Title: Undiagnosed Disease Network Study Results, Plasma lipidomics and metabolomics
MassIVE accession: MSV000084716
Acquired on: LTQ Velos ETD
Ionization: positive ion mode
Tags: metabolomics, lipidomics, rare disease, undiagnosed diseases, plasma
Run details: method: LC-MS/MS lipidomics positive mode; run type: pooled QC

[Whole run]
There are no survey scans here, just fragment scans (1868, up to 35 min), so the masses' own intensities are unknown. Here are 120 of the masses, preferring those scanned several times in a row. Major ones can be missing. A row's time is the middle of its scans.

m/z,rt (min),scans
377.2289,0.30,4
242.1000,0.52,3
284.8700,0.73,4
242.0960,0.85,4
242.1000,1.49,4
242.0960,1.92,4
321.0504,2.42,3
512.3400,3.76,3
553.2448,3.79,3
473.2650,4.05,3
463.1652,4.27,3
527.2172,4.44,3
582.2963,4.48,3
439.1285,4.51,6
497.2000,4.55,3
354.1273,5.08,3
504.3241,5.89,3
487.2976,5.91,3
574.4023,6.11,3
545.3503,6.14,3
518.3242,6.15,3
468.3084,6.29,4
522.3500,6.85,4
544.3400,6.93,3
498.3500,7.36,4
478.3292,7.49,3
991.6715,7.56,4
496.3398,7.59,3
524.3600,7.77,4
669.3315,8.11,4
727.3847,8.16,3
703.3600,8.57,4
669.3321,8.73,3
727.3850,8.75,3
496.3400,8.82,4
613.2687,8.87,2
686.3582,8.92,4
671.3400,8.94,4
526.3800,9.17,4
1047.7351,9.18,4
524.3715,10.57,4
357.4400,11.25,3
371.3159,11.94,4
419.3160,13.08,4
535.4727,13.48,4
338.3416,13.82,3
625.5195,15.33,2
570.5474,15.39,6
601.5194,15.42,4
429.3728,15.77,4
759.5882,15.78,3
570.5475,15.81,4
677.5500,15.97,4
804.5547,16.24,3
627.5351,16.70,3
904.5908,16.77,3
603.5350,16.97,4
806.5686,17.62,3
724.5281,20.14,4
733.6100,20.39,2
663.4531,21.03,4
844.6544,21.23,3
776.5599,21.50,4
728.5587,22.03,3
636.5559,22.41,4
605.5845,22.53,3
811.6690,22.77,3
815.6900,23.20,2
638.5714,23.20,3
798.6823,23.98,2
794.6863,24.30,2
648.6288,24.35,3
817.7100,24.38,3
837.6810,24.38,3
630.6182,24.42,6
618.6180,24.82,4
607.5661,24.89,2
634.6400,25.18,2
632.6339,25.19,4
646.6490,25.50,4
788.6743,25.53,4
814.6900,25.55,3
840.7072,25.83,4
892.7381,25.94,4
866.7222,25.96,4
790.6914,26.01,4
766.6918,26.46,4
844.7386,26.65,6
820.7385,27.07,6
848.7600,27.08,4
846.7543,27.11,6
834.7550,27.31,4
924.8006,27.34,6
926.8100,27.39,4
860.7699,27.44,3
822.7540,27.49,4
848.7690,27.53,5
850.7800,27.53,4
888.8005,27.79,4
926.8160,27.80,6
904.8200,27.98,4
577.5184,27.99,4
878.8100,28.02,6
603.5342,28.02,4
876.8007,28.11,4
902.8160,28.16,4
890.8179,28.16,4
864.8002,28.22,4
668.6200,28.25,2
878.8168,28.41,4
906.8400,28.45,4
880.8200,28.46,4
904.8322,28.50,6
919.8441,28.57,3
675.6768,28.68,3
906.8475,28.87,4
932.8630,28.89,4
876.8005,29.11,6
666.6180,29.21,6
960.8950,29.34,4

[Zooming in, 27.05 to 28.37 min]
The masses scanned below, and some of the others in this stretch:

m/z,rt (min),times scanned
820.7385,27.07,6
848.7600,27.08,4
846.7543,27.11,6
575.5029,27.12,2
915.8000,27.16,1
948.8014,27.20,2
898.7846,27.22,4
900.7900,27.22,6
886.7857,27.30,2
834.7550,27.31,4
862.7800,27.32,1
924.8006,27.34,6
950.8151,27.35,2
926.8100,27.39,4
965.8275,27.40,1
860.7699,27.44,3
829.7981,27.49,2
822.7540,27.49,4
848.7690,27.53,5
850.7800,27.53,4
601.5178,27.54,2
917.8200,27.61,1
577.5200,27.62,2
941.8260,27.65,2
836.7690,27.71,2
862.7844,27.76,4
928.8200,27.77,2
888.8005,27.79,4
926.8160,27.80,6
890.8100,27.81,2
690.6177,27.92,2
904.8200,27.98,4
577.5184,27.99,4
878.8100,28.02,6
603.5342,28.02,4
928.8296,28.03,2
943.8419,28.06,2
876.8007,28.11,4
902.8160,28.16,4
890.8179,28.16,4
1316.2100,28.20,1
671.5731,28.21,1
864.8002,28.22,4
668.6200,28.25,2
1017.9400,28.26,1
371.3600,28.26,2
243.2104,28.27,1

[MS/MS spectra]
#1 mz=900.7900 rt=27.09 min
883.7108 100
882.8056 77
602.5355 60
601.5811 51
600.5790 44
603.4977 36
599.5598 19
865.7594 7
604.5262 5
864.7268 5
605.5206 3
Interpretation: Tentative composition C57H104NO6+. The selected precursor is its M+2 isotope peak.

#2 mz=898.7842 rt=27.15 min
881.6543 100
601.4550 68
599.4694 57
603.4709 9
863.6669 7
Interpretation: The ion is C57H104NO6+. This scan alone may not settle the call. Some main peaks are unassigned, so the spectrum may be mixed.

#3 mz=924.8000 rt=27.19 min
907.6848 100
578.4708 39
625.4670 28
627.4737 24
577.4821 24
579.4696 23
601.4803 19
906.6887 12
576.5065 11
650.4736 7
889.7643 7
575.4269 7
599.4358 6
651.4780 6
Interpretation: Tentative composition C59H106NO6+. This scan alone may not settle the call.

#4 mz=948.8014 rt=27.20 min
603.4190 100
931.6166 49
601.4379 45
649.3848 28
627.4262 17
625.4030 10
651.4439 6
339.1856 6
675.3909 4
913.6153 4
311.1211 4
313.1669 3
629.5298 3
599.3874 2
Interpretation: Tentative composition C61H106NO6+. Some main peaks are unassigned, so the spectrum may be mixed.

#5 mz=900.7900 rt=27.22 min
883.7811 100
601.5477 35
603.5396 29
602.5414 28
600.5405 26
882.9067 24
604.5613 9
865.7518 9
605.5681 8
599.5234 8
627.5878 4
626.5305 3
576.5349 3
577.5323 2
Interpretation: Tentative composition C57H104NO6+. The selected precursor is its M+2 isotope peak.

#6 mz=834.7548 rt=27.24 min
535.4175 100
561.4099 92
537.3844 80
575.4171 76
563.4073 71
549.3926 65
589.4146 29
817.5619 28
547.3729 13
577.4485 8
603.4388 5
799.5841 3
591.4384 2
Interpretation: The ion is C52H100NO6+. This scan alone may not settle the call. Some main peaks are unassigned, so the spectrum may be mixed.

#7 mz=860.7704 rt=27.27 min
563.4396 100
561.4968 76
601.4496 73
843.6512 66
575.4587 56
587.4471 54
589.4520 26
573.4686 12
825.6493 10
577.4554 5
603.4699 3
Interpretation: Tentative composition C54H102NO6+. Some main peaks are unassigned, so the spectrum may be mixed.

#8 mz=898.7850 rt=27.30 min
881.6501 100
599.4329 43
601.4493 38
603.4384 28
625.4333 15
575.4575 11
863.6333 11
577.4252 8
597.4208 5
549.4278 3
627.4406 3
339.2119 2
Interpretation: Tentative composition C57H104NO6+. Some main peaks are unassigned, so the spectrum may be mixed.

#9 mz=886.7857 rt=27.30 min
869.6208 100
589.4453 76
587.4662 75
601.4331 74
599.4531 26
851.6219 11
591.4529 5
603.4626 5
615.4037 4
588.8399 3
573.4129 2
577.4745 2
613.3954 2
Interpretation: Tentative composition C56H104NO6+. Some main peaks are unassigned, so the spectrum may be mixed.

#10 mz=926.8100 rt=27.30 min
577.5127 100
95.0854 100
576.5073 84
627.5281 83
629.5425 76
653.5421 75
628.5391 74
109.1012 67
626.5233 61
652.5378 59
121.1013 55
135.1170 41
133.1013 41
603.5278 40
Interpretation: Tentative composition C59H106NO6+. The selected precursor is its M+2 isotope peak.

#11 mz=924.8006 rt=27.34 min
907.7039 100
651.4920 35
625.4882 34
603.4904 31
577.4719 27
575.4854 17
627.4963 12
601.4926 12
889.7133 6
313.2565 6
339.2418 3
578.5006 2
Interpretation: Tentative composition C59H106NO6+. Some main peaks are unassigned, so the spectrum may be mixed.

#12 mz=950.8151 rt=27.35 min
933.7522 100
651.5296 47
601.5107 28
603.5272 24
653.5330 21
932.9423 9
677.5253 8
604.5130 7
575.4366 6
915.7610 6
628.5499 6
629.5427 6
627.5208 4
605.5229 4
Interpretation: Tentative composition C61H108NO6+.

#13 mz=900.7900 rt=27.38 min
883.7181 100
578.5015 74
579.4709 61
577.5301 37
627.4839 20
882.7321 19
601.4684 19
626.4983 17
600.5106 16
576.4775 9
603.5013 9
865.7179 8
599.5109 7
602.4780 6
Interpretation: Tentative composition C57H104NO6+. The selected precursor is its M+2 isotope peak.

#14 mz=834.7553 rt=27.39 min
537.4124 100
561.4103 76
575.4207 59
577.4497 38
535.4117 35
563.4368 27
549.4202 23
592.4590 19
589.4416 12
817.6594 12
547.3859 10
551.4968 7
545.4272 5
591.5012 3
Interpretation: Tentative composition C52H100NO6+. Some main peaks are unassigned, so the spectrum may be mixed.

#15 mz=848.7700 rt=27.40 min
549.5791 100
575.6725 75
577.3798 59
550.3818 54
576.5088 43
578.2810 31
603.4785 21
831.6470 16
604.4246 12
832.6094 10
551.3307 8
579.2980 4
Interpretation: Tentative composition C53H102NO6+.

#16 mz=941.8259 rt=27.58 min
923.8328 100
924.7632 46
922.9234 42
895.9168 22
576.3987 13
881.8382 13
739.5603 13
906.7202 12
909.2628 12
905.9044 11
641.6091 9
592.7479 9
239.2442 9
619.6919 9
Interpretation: Tentative composition C59H109N2O6+. Another ion of the same compound would help confirm this.

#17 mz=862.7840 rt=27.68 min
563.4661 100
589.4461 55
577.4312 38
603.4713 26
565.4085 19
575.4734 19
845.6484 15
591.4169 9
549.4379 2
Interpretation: The ion is C54H104NO6+. This scan alone may not settle the call. Some main peaks are unassigned, so the spectrum may be mixed.

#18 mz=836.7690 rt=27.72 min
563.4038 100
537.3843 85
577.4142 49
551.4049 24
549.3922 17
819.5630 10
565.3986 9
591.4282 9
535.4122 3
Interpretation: The ion is C52H102NO6+. This scan alone may not settle the call. Some main peaks are unassigned, so the spectrum may be mixed.

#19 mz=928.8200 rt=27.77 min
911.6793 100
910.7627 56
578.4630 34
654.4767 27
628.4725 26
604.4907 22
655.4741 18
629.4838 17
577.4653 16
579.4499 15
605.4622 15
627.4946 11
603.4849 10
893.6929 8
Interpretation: Tentative composition C59H108NO6+. The selected precursor is its M+2 isotope peak.

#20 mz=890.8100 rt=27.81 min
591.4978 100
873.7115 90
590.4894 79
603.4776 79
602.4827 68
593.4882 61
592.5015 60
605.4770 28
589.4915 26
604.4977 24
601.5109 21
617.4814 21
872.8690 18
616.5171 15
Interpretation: The ion is C56H106NO6+. The selected precursor is its M+2 isotope peak.

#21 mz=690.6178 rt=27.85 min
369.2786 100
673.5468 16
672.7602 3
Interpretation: A weak lead: CE 20:4, C47H76O2, [M+NH4]+.
Peak formulas, by exact mass: m/z 369.2786 C25H37O2+

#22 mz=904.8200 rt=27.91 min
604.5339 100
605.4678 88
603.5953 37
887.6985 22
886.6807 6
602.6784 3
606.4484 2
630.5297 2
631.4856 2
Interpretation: Tentative composition C57H108NO6+. The selected precursor is its M+2 isotope peak.

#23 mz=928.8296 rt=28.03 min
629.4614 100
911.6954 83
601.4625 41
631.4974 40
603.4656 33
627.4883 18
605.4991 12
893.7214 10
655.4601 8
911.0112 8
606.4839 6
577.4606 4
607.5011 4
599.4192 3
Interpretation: The ion is C59H110NO6+. This scan alone may not settle the call. Some main peaks are unassigned, so the spectrum may be mixed.

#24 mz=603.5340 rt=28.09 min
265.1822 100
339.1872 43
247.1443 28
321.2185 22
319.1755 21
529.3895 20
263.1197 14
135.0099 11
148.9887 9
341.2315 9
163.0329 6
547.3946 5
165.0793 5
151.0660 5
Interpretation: The ion is C39H71O4+. This scan alone may not settle the call.

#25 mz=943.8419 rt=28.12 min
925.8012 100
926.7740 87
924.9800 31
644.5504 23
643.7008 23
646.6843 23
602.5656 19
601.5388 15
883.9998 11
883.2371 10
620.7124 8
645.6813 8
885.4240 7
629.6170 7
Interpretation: Tentative composition C59H111N2O6+. Another ion of the same compound would help confirm this.

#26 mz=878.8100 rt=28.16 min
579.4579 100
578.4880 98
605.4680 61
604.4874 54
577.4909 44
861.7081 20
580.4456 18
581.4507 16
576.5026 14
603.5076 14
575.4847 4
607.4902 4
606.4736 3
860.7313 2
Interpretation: Tentative composition C55H106NO6+. The selected precursor is its M+2 isotope peak.

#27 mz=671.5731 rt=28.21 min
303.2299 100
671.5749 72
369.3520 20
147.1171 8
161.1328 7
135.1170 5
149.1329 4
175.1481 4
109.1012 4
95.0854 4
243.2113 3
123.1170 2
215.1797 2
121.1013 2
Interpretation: A weak lead: CE 18:2, C45H76O2, [M+Na]+.
Peak formulas, by exact mass: m/z 135.1170 C10H15+; m/z 147.1171 C11H15+; m/z 161.1328 C12H17+; m/z 303.2299 C18H32NaO2+; m/z 369.3520 C27H45+; m/z 671.5749 C45H76NaO2+ (precursor)

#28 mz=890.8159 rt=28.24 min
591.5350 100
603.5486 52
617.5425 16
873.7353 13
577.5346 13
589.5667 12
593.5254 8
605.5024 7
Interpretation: Tentative composition C56H108NO6+.

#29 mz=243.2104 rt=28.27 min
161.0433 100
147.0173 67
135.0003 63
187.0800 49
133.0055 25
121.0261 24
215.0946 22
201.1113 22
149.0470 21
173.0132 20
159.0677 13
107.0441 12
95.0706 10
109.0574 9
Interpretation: The ion is C18H27+. This scan alone may not settle the call. Some main peaks are unassigned, so the spectrum may be mixed.

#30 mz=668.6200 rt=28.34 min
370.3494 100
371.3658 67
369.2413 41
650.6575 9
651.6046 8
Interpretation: Tentative composition C41H82NO5+. This scan alone may not settle the call.

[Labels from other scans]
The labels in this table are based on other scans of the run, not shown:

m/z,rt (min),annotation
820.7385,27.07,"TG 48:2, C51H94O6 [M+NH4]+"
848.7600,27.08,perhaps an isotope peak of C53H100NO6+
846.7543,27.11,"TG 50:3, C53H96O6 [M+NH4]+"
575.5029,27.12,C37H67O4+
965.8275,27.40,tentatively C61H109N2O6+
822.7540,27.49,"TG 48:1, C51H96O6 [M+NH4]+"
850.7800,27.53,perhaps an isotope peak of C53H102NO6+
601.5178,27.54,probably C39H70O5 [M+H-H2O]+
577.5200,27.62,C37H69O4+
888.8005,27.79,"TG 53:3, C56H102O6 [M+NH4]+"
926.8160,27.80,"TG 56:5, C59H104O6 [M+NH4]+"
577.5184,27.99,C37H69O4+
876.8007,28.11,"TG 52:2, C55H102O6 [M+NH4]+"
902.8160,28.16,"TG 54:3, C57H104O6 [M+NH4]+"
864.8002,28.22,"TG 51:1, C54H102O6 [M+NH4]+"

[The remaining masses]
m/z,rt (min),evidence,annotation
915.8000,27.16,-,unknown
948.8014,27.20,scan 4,tentatively C61H106NO6+ (the spectrum may be mixed)
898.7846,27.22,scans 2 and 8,probably C57H104NO6+ (the spectrum may be mixed)
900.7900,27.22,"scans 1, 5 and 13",perhaps an isotope peak of C57H104NO6+
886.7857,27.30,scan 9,tentatively C56H104NO6+ (the spectrum may be mixed)
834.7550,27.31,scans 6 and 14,probably C52H100NO6+ (the spectrum may be mixed)
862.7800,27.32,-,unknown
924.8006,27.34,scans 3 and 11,tentatively C59H106NO6+
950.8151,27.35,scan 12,tentatively C61H108NO6+
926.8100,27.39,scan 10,perhaps an isotope peak of C59H106NO6+
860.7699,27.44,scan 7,tentatively C54H102NO6+ (the spectrum may be mixed)
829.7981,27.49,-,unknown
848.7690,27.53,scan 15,tentatively C53H102NO6+
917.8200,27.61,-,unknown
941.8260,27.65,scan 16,tentatively C59H109N2O6+
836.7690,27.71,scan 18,probably C52H102NO6+ (the spectrum may be mixed)
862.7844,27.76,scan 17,probably C54H104NO6+ (the spectrum may be mixed)
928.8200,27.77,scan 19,perhaps an isotope peak of C59H108NO6+
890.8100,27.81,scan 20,perhaps an isotope peak of C56H106NO6+
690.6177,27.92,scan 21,"tentatively CE 20:4, C47H76O2 [M+NH4]+"
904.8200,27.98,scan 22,perhaps an isotope peak of C57H108NO6+
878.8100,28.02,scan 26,perhaps an isotope peak of C55H106NO6+
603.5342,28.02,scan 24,probably C39H71O4+
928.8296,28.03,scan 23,probably C59H110NO6+ (the spectrum may be mixed)
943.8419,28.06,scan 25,tentatively C59H111N2O6+
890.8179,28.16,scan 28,tentatively C56H108NO6+
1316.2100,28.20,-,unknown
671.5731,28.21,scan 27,"tentatively CE 18:2, C45H76O2 [M+Na]+"
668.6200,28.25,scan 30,tentatively C41H82NO5+
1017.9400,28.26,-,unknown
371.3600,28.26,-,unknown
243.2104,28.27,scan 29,probably C18H27+ (the spectrum may be mixed)